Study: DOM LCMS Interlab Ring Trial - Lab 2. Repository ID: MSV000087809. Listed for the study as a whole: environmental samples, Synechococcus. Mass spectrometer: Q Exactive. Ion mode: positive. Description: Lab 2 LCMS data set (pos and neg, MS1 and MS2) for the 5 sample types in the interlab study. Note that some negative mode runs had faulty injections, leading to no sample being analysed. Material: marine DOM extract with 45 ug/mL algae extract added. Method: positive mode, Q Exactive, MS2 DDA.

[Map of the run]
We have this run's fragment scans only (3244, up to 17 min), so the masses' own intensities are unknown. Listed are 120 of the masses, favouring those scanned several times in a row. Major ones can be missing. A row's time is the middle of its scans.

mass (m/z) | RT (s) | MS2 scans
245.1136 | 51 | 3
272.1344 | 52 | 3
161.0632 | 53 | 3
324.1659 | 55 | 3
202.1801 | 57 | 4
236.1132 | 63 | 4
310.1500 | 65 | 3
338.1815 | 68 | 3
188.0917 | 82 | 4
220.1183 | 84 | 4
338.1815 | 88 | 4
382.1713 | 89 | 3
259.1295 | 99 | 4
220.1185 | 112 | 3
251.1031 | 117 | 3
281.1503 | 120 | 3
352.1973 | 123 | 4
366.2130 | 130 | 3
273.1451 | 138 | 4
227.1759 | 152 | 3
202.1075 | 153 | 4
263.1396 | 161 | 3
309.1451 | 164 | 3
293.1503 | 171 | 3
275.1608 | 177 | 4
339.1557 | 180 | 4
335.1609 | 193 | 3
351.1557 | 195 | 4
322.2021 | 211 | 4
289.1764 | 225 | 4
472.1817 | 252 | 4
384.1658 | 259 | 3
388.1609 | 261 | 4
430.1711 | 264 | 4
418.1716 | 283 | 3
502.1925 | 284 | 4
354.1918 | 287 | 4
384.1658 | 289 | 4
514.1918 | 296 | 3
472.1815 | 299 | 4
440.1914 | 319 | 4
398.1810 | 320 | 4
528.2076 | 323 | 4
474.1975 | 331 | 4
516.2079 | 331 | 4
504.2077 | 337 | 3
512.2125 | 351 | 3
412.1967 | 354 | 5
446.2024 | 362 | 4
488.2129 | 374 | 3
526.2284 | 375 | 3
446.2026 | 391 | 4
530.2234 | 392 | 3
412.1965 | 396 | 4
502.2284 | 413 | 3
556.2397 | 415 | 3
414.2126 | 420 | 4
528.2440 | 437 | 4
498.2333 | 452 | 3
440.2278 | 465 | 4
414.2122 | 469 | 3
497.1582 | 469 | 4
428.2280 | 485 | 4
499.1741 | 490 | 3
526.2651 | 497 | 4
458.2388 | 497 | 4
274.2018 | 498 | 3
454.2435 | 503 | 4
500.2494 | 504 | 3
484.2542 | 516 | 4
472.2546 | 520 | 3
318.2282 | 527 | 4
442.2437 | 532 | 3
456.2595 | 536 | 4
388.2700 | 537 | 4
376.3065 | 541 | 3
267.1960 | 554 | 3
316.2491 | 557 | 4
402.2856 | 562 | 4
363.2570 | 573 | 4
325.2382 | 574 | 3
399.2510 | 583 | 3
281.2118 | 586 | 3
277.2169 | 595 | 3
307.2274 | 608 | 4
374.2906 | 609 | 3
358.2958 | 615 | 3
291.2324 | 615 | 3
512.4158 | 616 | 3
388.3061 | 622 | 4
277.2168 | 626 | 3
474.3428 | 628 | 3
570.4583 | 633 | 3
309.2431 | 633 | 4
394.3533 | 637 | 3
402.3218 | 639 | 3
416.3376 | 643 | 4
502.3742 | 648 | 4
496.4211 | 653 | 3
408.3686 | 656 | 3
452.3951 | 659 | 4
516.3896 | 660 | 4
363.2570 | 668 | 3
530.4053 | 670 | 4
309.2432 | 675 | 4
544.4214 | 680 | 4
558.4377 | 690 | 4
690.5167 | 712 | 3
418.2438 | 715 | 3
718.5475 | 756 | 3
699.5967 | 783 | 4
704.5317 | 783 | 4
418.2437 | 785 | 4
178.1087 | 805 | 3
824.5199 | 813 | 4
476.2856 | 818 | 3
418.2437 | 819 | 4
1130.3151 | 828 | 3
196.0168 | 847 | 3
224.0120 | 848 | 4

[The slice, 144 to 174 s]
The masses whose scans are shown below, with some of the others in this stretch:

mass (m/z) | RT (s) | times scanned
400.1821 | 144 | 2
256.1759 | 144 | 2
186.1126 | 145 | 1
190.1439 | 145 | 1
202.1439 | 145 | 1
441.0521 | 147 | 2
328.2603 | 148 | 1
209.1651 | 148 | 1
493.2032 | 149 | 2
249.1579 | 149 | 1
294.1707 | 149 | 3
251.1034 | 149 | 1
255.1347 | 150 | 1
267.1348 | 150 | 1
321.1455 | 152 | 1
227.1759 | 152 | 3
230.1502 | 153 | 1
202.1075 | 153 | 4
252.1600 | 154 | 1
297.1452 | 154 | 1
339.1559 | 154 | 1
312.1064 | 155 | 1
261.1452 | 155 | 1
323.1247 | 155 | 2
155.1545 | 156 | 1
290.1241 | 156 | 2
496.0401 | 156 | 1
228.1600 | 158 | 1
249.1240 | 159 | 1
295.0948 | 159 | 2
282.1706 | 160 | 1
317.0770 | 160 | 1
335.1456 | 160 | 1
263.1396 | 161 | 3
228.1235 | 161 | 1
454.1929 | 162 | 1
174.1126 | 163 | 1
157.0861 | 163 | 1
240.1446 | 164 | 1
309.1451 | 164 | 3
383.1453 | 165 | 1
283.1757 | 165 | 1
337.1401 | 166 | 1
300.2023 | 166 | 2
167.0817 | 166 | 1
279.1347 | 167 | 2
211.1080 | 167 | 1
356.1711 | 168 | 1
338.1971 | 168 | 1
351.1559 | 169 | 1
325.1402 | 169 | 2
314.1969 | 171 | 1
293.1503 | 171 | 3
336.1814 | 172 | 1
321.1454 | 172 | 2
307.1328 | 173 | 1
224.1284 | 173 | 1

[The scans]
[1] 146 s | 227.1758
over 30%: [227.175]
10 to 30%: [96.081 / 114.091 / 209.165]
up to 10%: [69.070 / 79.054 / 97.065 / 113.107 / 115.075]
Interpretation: Composition C12H23N2O2+; not identified further. (p = 0.99).
Annotated peaks:
- m/z 69.070 C5H9+
- m/z 79.054 C6H7+
- m/z 96.081 C6H10N+
- m/z 97.065 C6H9O+
- m/z 113.107 C6H13N2+
- m/z 114.091 C6H12NO+
- m/z 115.075 C6H11O2+
- m/z 209.165 C12H21N2O+ loss of H2O
- m/z 227.175 C12H23N2O2+ precursor

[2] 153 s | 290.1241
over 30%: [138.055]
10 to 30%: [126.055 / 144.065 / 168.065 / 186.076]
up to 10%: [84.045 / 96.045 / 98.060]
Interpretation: Composition C12H20NO7+; not identified further. (p = 1.00). Class: Organooxygen compounds.
Annotated peaks:
- m/z 84.045 C4H6NO+
- m/z 96.045 C5H6NO+
- m/z 98.060 C5H8NO+
- m/z 126.055 C6H8NO2+
- m/z 138.055 C7H8NO2+
- m/z 144.065 C6H10NO3+
- m/z 168.065 C8H10NO3+
- m/z 186.076 C8H12NO4+

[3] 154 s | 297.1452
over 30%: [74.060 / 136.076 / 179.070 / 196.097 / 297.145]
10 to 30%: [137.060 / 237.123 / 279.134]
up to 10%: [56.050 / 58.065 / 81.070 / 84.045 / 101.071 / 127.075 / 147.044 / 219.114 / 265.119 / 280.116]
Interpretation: Ion C14H21N2O5+, likely [M+H]+ of C14H20N2O5; structure open. (p = 0.97). Class: Carboxylic acids and derivatives.
Chance of each structure for C14H20N2O5 [M+H]+:
- 0.22 COC(=O)C(Cc1ccc(O)cc1)NC(=O)C(N)C(C)O (in silico)
- 0.78 other
Annotated peaks:
- m/z 56.050 C3H6N+
- m/z 58.065 C3H8N+
- m/z 74.060 C3H8NO+
- m/z 84.045 C4H6NO+
- m/z 127.075 C7H11O2+
- m/z 136.076 C8H10NO+
- m/z 137.060 C8H9O2+
- m/z 179.070 C10H11O3+
- m/z 196.097 C10H14NO3+
- m/z 237.123 C12H17N2O3+ loss of C2H4O2
- m/z 265.119 C13H17N2O4+ loss of CH4O
- m/z 279.134 C14H19N2O4+ loss of H2O
- m/z 297.145 C14H21N2O5+ precursor

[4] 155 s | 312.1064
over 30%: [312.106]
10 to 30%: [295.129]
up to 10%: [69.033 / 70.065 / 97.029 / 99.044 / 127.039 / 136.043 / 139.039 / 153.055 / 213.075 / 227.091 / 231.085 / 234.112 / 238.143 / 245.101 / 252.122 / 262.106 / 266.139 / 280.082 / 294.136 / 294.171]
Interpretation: Composition C12H19NNaO7+; not identified further. Another ion of the same compound would help confirm this. (p = 0.93).
Annotated peaks:
- m/z 69.033 C4H5O+
- m/z 70.065 C4H8N+
- m/z 97.029 C5H5O2+
- m/z 99.044 C5H7O2+
- m/z 127.039 C6H7O3+
- m/z 139.039 C7H7O3+
- m/z 153.055 C8H9O3+
- m/z 213.075 C10H13O5+ loss of C2H6NNaO2
- m/z 227.091 C11H15O5+ loss of CH4NNaO2
- m/z 231.085 C10H15O6+ loss of C2H4NNaO
- m/z 245.101 C11H17O6+ loss of CH2NNaO
- m/z 312.106 C12H19NNaO7+ precursor

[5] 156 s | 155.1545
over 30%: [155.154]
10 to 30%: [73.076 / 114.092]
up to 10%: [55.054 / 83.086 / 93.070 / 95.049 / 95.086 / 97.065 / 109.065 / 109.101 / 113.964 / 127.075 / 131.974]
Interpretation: Best ion formula, uncertain: C9H19N2+. The call may need more than this one scan. (p = 0.84).
Chance of each structure for C9H18N2 [M+H]+:
- 0.10 N'-cyclohexyl-N,N-dimethylmethanimidamide, CN(C)C=NC1CCCCC1
- 0.08 N'-cyclohexylpropanimidamide, CCC(N)=NC1CCCCC1
- 0.82 other
Annotated peaks:
- m/z 55.054 C4H7+
- m/z 73.076 C3H9N2+ loss of C6H10
- m/z 83.086 C6H11+ loss of C3H8N2
- m/z 95.086 C7H11+ loss of C2H8N2
- m/z 155.154 C9H19N2+ precursor

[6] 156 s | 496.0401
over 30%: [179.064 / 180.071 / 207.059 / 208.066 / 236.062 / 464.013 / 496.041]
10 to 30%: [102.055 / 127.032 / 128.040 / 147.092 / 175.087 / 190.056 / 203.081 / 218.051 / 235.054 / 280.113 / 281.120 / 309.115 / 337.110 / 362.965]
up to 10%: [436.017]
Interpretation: Losses from the precursor: CH4O to 464.013. By mass alone: 147.092 C9H11N2+, 102.055 C4H8NO2+.

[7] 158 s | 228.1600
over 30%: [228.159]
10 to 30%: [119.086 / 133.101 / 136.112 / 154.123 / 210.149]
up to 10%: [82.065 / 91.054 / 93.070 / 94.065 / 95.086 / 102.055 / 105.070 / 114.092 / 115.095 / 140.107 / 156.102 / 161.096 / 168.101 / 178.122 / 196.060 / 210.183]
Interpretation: Ion C12H22NO3+, likely [M+H]+ of C12H21NO3; structure open. (p = 0.93).
Annotated peaks:
- m/z 82.065 C5H8N+
- m/z 91.054 C7H7+
- m/z 93.070 C7H9+
- m/z 94.065 C6H8N+
- m/z 95.086 C7H11+
- m/z 102.055 C4H8NO2+
- m/z 105.070 C8H9+
- m/z 114.092 C6H12NO+
- m/z 119.086 C9H11+
- m/z 133.101 C10H13+
- m/z 136.112 C9H14N+ loss of C3H8O3
- m/z 140.107 C8H14NO+ loss of C4H8O2
- m/z 154.123 C9H16NO+ loss of C3H6O2
- m/z 156.102 C8H14NO2+ loss of C4H8O
- m/z 161.096 C11H13O+
- m/z 168.101 C9H14NO2+ loss of C3H8O
- m/z 178.122 C11H16NO+
- m/z 210.149 C12H20NO2+ loss of H2O
- m/z 228.159 C12H22NO3+ precursor

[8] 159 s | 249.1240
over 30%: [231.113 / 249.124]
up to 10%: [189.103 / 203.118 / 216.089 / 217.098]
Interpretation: Ion C13H17N2O3+, likely [M+H]+ of C13H16N2O3; structure open. (p = 0.73).
Chance of each structure for C13H16N2O3 [M+H]+:
- 0.07 CC1=C(N2CC2)C(=O)C(CCO)=C(N2CC2)C1=O
- 0.07 Cc1c(CO)c2c(n1C)C(=O)C=C(N(C)C)C2=O
- 0.86 other
Annotated peaks:
- m/z 203.118 C12H15N2O+ loss of CH2O2
- m/z 217.098 C12H13N2O2+ loss of CH4O
- m/z 231.113 C13H15N2O2+ loss of H2O
- m/z 249.124 C13H17N2O3+ precursor

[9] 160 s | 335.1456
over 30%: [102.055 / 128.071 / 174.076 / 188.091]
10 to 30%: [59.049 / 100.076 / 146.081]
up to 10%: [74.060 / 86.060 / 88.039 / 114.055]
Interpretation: Ion C13H23N2O8+, likely [M+H]+ of C13H22N2O8; structure open. (p = 0.99).
Chance of each structure for C13H22N2O8 [M+H]+:
- 0.31 COC(=O)CN(CCN(CC(=O)OC)CC(=O)OC)CC(=O)O
- 0.69 other
Annotated peaks:
- m/z 59.049 C3H7O+
- m/z 86.060 C4H8NO+
- m/z 88.039 C3H6NO2+
- m/z 100.076 C5H10NO+
- m/z 102.055 C4H8NO2+
- m/z 114.055 C5H8NO2+
- m/z 128.071 C6H10NO2+
- m/z 146.081 C6H12NO3+
- m/z 174.076 C7H12NO4+
- m/z 188.091 C8H14NO4+

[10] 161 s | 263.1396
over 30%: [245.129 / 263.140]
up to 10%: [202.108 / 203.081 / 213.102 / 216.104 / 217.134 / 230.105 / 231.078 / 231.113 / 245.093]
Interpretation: Composition C14H19N2O3+; not identified further. (p = 1.00).
Annotated peaks:
- m/z 213.102 C13H13N2O+
- m/z 217.134 C13H17N2O+ loss of CH2O2
- m/z 231.113 C13H15N2O2+ loss of CH4O
- m/z 245.129 C14H17N2O2+ loss of H2O
- m/z 263.140 C14H19N2O3+ precursor

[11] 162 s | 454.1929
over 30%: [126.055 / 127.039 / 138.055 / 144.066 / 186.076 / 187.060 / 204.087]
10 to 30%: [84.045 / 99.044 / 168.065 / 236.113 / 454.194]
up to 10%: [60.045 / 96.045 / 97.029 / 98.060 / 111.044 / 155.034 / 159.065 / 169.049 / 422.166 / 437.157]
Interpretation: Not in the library, but it fragments like Glycan Lacto-N-biose (CC(=O)NC1C(O)OC(CO)C(O)C1OC1OC(CO)C(O)C(O)C1O) offset by +70.0419 = +C4H6O. (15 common, 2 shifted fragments) Likely C18H31NO12, observed as [M+H]+. The formula is firmer than the structure.
Annotated peaks:
- m/z 60.045 C2H6NO+
- m/z 84.045 C4H6NO+
- m/z 96.045 C5H6NO+
- m/z 97.029 C5H5O2+
- m/z 98.060 C5H8NO+
- m/z 99.044 C5H7O2+
- m/z 126.055 C6H8NO2+
- m/z 127.039 C6H7O3+
- m/z 138.055 C7H8NO2+
- m/z 144.066 C6H10NO3+
- m/z 168.065 C8H10NO3+
- m/z 186.076 C8H12NO4+
- m/z 204.087 C8H14NO5+
- m/z 236.113 C9H18NO6+
- m/z 454.194 C18H32NO12+ precursor

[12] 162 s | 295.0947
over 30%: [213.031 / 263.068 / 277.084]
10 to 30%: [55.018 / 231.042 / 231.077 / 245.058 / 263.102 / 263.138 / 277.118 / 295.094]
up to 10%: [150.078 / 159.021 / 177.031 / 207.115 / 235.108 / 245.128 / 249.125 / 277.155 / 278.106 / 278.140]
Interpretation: Losses from the precursor: H2O to 277.084, CH4O to 263.068. Candidate ion formulas, none certain: C11H20O7P+, score 0.82; C16H16NaO4+, score 0.16. Top candidate: [M+H]+ of C11H19O7P. If C11H20O7P+: fragment formulas: 277.084 C11H18O6P+, 263.068 C10H16O6P+, 245.058 C10H14O5P+, 231.042 C9H12O5P+, 213.031 C9H10O4P+, 177.031 C6H10O4P+, 159.021 C6H8O3P+, 55.018 C3H3O+.

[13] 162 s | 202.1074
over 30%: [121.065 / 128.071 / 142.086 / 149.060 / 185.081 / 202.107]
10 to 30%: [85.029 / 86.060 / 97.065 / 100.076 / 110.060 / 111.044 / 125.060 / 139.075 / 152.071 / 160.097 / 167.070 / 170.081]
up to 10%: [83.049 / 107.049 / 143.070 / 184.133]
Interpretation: Composition C9H16NO4+; not identified further. (p = 0.97).
Annotated peaks:
- m/z 83.049 C5H7O+
- m/z 85.029 C4H5O2+
- m/z 86.060 C4H8NO+
- m/z 97.065 C6H9O+
- m/z 100.076 C5H10NO+
- m/z 107.049 C7H7O+
- m/z 110.060 C6H8NO+ loss of C3H8O3
- m/z 111.044 C6H7O2+ loss of C3H9NO2
- m/z 121.065 C8H9O+
- m/z 125.060 C7H9O2+ loss of C2H7NO2
- m/z 128.071 C6H10NO2+ loss of C3H6O2
- m/z 139.075 C8H11O2+ loss of CH5NO2
- m/z 142.086 C7H12NO2+ loss of C2H4O2
- m/z 143.070 C7H11O3+ loss of C2H5NO
- m/z 149.060 C9H9O2+ loss of 2 H2O + NH3
- m/z 152.071 C8H10NO2+
- m/z 160.097 C7H14NO3+ loss of C2H2O
- m/z 167.070 C9H11O3+ loss of H2O + NH3
- m/z 170.081 C8H12NO3+ loss of CH4O
- m/z 185.081 C9H13O4+ loss of NH3
- m/z 202.107 C9H16NO4+ precursor

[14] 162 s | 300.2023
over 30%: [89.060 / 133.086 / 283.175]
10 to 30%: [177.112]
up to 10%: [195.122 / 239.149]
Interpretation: [M+NH4]+ of C12H26O7: Hexaethylene glycol, OCCOCCOCCOCCOCCOCCO. (p = 0.95).
Chance of each structure for C12H26O7 [M+NH4]+:
- 0.95 Hexaethylene glycol, OCCOCCOCCOCCOCCOCCO
- 0.05 other
Annotated peaks:
- m/z 89.060 C4H9O2+
- m/z 133.086 C6H13O3+
- m/z 283.175 C12H27O7+ loss of NH3

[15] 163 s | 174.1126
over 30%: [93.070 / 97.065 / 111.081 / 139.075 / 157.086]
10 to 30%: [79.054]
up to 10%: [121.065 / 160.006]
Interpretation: Ion C8H16NO3+, likely [M+NH4]+ of C8H12O3; structure open. (p = 0.93).
Annotated peaks:
- m/z 79.054 C6H7+
- m/z 93.070 C7H9+
- m/z 97.065 C6H9O+ loss of C2H7NO2
- m/z 111.081 C7H11O+ loss of CH5NO2
- m/z 121.065 C8H9O+ loss of 2 H2O + NH3
- m/z 139.075 C8H11O2+ loss of H2O + NH3
- m/z 157.086 C8H13O3+ loss of NH3

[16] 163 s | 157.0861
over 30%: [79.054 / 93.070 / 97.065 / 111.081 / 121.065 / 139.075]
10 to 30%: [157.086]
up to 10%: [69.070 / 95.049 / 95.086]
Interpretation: Elutes with scan 15, and the two masses fit one molecule, C8H12O3, as [M+NH4]+ there and [M+H]+ here. So this ion is probably C8H13O3+.
Annotated peaks:
- m/z 69.070 C5H9+ loss of C3H4O3
- m/z 79.054 C6H7+ loss of C2H6O3
- m/z 93.070 C7H9+ loss of CH2O2 + H2O
- m/z 95.086 C7H11+ loss of CH2O3
- m/z 97.065 C6H9O+ loss of C2H4O2
- m/z 111.081 C7H11O+ loss of CH2O2
- m/z 121.065 C8H9O+ loss of 2 H2O
- m/z 139.075 C8H11O2+ loss of H2O
- m/z 157.086 C8H13O3+ precursor

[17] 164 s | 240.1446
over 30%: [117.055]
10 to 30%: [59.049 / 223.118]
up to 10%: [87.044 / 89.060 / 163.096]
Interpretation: Composition C9H22NO6+; not identified further. (p = 1.00).
Annotated peaks:
- m/z 59.049 C3H7O+
- m/z 87.044 C4H7O2+
- m/z 89.060 C4H9O2+
- m/z 117.055 C5H9O3+
- m/z 163.096 C7H15O4+ loss of C2H7NO2
- m/z 223.118 C9H19O6+ loss of NH3

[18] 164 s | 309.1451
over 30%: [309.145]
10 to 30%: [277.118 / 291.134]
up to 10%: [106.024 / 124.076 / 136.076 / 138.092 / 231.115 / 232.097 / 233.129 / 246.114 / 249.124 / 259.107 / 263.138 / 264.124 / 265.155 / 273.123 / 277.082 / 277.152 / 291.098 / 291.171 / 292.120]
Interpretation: Composition C15H21N2O5+; not identified further. (p = 1.00).
Annotated peaks:
- m/z 124.076 C7H10NO+
- m/z 136.076 C8H10NO+
- m/z 138.092 C8H12NO+
- m/z 232.097 C13H14NO3+ loss of C2H7NO2
- m/z 233.129 C13H17N2O2+ loss of C2H4O3
- m/z 246.114 C14H16NO3+ loss of CH5NO2
- m/z 249.124 C13H17N2O3+ loss of C2H4O2
- m/z 259.107 C14H15N2O3+
- m/z 264.124 C14H18NO4+ loss of CH3NO
- m/z 265.155 C14H21N2O3+ loss of CO2
- m/z 273.123 C15H17N2O3+ loss of 2 H2O
- m/z 277.118 C14H17N2O4+ loss of CH4O
- m/z 291.134 C15H19N2O4+ loss of H2O
- m/z 309.145 C15H21N2O5+ precursor

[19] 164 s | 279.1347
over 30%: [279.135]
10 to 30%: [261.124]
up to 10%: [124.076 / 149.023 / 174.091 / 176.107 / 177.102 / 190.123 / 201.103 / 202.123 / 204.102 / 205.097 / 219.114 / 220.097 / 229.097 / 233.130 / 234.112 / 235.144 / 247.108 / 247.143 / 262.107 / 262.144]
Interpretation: Best ion formula, uncertain: C14H19N2O4+. Possibly formed in the source. (p = 0.86).
Annotated peaks:
- m/z 124.076 C7H10NO+
- m/z 149.023 C8H5O3+
- m/z 174.091 C11H12NO+
- m/z 176.107 C11H14NO+
- m/z 177.102 C10H13N2O+
- m/z 190.123 C12H16NO+ loss of C2H3NO3
- m/z 201.103 C12H13N2O+ loss of C2H6O3
- m/z 202.123 C13H16NO+ loss of CH3NO3
- m/z 204.102 C12H14NO2+ loss of C2H5NO2
- m/z 205.097 C11H13N2O2+ loss of C3H6O2
- m/z 220.097 C12H14NO3+ loss of C2H5NO
- m/z 229.097 C13H13N2O2+
- m/z 233.130 C13H17N2O2+ loss of CH2O2
- m/z 234.112 C13H16NO3+ loss of CH3NO
- m/z 235.144 C13H19N2O2+ loss of CO2
- m/z 247.108 C13H15N2O3+ loss of CH4O
- m/z 261.124 C14H17N2O3+ loss of H2O
- m/z 262.107 C14H16NO4+ loss of NH3
- m/z 279.135 C14H19N2O4+ precursor

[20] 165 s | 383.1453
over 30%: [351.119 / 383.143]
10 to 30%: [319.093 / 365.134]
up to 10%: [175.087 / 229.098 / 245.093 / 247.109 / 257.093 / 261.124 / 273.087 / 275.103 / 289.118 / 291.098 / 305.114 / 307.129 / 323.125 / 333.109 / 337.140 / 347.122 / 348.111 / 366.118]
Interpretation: Ion C17H23N2O8+, likely [M+H]+ of C17H22N2O8; structure open. (p = 0.94).
Annotated peaks:
- m/z 175.087 C10H11N2O+
- m/z 229.098 C13H13N2O2+
- m/z 245.093 C13H13N2O3+
- m/z 247.109 C13H15N2O3+
- m/z 257.093 C14H13N2O3+
- m/z 261.124 C14H17N2O3+
- m/z 273.087 C14H13N2O4+
- m/z 275.103 C14H15N2O4+
- m/z 289.118 C15H17N2O4+ loss of C2H6O4
- m/z 291.098 C14H15N2O5+ loss of C3H8O3
- m/z 305.114 C15H17N2O5+ loss of C2H6O3
- m/z 307.129 C15H19N2O5+ loss of C2H4O3
- m/z 319.093 C15H15N2O6+
- m/z 323.125 C15H19N2O6+ loss of C2H4O2
- m/z 333.109 C16H17N2O6+
- m/z 351.119 C16H19N2O7+ loss of CH4O
- m/z 365.134 C17H21N2O7+ loss of H2O
- m/z 366.118 C17H20NO8+ loss of NH3
- m/z 383.143 C17H23N2O8+ precursor

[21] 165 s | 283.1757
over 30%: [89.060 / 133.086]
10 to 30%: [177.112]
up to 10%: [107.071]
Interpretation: Appears at about the same time as scan 14, and together they fit one molecule, C12H26O7, as [M+NH4]+ there and [M+H]+ here. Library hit: Hexaethylene glycol; C12H26O7; [M+H]+; OCCOCCOCCOCCOCCOCCO.
Annotated peaks:
- m/z 89.060 C4H9O2+
- m/z 133.086 C6H13O3+
- m/z 177.112 C8H17O4+

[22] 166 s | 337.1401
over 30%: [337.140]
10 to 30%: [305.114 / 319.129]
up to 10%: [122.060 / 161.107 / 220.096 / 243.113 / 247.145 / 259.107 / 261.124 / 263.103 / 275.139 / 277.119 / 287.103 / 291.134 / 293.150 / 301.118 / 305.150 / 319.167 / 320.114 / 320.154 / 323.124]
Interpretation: Best ion formula, uncertain: C16H21N2O6+. (p = 0.81).
Annotated peaks:
- m/z 122.060 C7H8NO+
- m/z 161.107 C10H13N2+
- m/z 220.096 C12H14NO3+
- m/z 243.113 C14H15N2O2+ loss of C2H6O4
- m/z 247.145 C14H19N2O2+ loss of C2H2O4
- m/z 259.107 C14H15N2O3+ loss of C2H6O3
- m/z 261.124 C14H17N2O3+ loss of C2H4O3
- m/z 263.103 C13H15N2O4+ loss of C3H6O2
- m/z 275.139 C15H19N2O3+ loss of CH2O3
- m/z 277.119 C14H17N2O4+ loss of C2H4O2
- m/z 287.103 C15H15N2O4+
- m/z 291.134 C15H19N2O4+ loss of CH2O2
- m/z 293.150 C15H21N2O4+ loss of CO2
- m/z 301.118 C16H17N2O4+ loss of 2 H2O
- m/z 305.114 C15H17N2O5+ loss of CH4O
- m/z 319.129 C16H19N2O5+ loss of H2O
- m/z 320.114 C16H18NO6+ loss of NH3
- m/z 323.124 C15H19N2O6+ loss of CH2
- m/z 337.140 C16H21N2O6+ precursor

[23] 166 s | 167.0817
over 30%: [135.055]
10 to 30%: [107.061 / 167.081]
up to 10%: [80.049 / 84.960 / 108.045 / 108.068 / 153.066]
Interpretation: Composition C8H11N2O2+; not identified further. (p = 1.00).
Annotated peaks:
- m/z 107.061 C6H7N2+ loss of C2H4O2
- m/z 135.055 C7H7N2O+ loss of CH4O
- m/z 167.081 C8H11N2O2+ precursor

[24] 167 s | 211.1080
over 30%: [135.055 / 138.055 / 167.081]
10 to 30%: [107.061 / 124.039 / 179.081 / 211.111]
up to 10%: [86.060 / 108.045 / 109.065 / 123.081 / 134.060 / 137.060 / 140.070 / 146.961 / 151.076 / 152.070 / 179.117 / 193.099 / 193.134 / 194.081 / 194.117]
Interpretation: Composition C10H15N2O3+; not identified further. (p = 0.99).
Annotated peaks:
- m/z 86.060 C4H8NO+
- m/z 107.061 C6H7N2+
- m/z 108.045 C6H6NO+
- m/z 124.039 C6H6NO2+ loss of C4H9NO
- m/z 134.060 C8H8NO+ loss of C2H7NO2
- m/z 135.055 C7H7N2O+ loss of C3H8O2
- m/z 138.055 C7H8NO2+ loss of C3H7NO
- m/z 140.070 C7H10NO2+ loss of C3H5NO
- m/z 151.076 C9H11O2+ loss of CH4N2O
- m/z 152.070 C8H10NO2+ loss of C2H5NO
- m/z 167.081 C8H11N2O2+ loss of C2H4O
- m/z 179.081 C9H11N2O2+ loss of CH4O
- m/z 194.081 C10H12NO3+ loss of NH3

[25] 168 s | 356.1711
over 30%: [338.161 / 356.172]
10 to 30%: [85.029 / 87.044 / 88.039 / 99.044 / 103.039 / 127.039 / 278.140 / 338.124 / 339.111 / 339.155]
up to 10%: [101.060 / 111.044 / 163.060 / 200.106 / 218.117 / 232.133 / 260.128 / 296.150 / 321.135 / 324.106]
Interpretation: Ion C17H26NO7+, likely [M+H]+ of C17H25NO7; structure open. (p = 0.84).
Chance of each structure for C17H25NO7 [M+H]+:
- 0.16 Emiglitate, CCOC(=O)c1ccc(OCCN2CC(O)C(O)C(O)C2CO)cc1
- 0.84 other
Annotated peaks:
- m/z 85.029 C4H5O2+
- m/z 87.044 C4H7O2+
- m/z 88.039 C3H6NO2+
- m/z 99.044 C5H7O2+
- m/z 101.060 C5H9O2+
- m/z 103.039 C4H7O3+
- m/z 111.044 C6H7O2+
- m/z 127.039 C6H7O3+
- m/z 163.060 C6H11O5+
- m/z 218.117 C13H16NO2+
- m/z 232.133 C14H18NO2+
- m/z 260.128 C15H18NO3+
- m/z 278.140 C15H20NO4+ loss of C2H6O3
- m/z 296.150 C15H22NO5+ loss of C2H4O2
- m/z 321.135 C17H21O6+ loss of H2O + NH3
- m/z 338.161 C17H24NO6+ loss of H2O
- m/z 356.172 C17H26NO7+ precursor

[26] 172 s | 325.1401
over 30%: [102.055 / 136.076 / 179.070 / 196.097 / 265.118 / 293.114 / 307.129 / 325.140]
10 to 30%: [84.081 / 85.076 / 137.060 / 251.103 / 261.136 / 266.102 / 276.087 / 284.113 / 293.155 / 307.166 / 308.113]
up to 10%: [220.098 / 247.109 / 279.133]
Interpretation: Composition C15H21N2O6+; not identified further. (p = 1.00).
Annotated peaks:
- m/z 84.081 C5H10N+
- m/z 85.076 C4H9N2+
- m/z 102.055 C4H8NO2+
- m/z 136.076 C8H10NO+
- m/z 137.060 C8H9O2+
- m/z 179.070 C10H11O3+
- m/z 196.097 C10H14NO3+
- m/z 220.098 C12H14NO3+
- m/z 251.103 C12H15N2O4+ loss of C3H6O2
- m/z 265.118 C13H17N2O4+ loss of C2H4O2
- m/z 266.102 C13H16NO5+ loss of C2H5NO
- m/z 276.087 C14H14NO5+
- m/z 279.133 C14H19N2O4+ loss of CH2O2
- m/z 284.113 C13H18NO6+ loss of C2H3N
- m/z 293.114 C14H17N2O5+ loss of CH4O
- m/z 307.129 C15H19N2O5+ loss of H2O
- m/z 308.113 C15H18NO6+ loss of NH3
- m/z 325.140 C15H21N2O6+ precursor

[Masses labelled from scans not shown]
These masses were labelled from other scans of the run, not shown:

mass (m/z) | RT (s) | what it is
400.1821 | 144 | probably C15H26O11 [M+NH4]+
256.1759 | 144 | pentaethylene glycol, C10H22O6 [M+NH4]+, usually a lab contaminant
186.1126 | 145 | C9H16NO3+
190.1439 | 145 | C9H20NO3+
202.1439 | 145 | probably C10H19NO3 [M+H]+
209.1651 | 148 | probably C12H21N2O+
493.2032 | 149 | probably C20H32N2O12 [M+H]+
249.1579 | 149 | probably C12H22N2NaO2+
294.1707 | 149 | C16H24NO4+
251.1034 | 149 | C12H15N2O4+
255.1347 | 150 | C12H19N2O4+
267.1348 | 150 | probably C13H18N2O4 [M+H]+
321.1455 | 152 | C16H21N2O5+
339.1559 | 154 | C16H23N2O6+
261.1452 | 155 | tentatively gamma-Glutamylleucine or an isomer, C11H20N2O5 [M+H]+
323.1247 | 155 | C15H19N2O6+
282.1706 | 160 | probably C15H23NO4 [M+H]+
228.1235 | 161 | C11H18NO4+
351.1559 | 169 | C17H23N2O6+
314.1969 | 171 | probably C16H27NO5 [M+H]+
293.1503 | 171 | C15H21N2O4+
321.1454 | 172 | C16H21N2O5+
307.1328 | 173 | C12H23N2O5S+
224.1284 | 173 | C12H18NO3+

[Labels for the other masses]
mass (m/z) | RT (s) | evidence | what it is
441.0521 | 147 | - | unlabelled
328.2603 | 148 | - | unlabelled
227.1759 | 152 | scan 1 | C12H23N2O2+
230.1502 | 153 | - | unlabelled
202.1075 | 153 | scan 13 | C9H16NO4+
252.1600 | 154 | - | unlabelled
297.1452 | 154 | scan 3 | probably C14H20N2O5 [M+H]+
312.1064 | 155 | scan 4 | probably C12H19NNaO7+
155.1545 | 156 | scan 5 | tentatively C9H19N2+
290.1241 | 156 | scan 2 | C12H20NO7+
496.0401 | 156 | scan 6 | unlabelled
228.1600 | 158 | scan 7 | probably C12H21NO3 [M+H]+
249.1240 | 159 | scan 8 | probably C13H16N2O3 [M+H]+
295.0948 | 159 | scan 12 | unlabelled
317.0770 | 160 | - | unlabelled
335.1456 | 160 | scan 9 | probably C13H22N2O8 [M+H]+
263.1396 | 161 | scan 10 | C14H19N2O3+
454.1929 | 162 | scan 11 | probably C18H31NO12 [M+H]+
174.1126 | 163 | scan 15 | probably C8H12O3 [M+NH4]+
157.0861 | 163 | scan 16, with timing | probably [M+H]+ of the molecule that gives 174.1126 (C8H12O3)
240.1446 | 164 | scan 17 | C9H22NO6+, in a PEG-type series, so probably a contaminant
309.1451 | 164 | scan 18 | C15H21N2O5+
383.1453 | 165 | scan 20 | probably C17H22N2O8 [M+H]+
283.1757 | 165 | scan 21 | putatively Hexaethylene glycol, C12H26O7 [M+H]+, usually a lab contaminant
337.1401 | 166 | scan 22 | tentatively C16H21N2O6+
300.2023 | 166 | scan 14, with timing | probably [M+NH4]+ of the molecule that gives 283.1757 (putatively Hexaethylene glycol), usually a lab contaminant
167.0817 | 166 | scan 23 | C8H11N2O2+
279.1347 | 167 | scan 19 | tentatively C14H19N2O4+
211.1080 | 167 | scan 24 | C10H15N2O3+
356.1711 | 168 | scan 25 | probably C17H25NO7 [M+H]+
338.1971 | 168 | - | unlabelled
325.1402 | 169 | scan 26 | C15H21N2O6+
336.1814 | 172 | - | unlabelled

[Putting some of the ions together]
- At 163 s, 2 masses probably come from one molecule, C8H12O3: 174.1126 [M+NH4]+ and 157.0861 [M+H]+.
- At 165 s, 2 masses probably come from one molecule, putatively Hexaethylene glycol (C12H26O7), usually a lab contaminant: 283.1757 [M+H]+ and 300.2023 [M+NH4]+.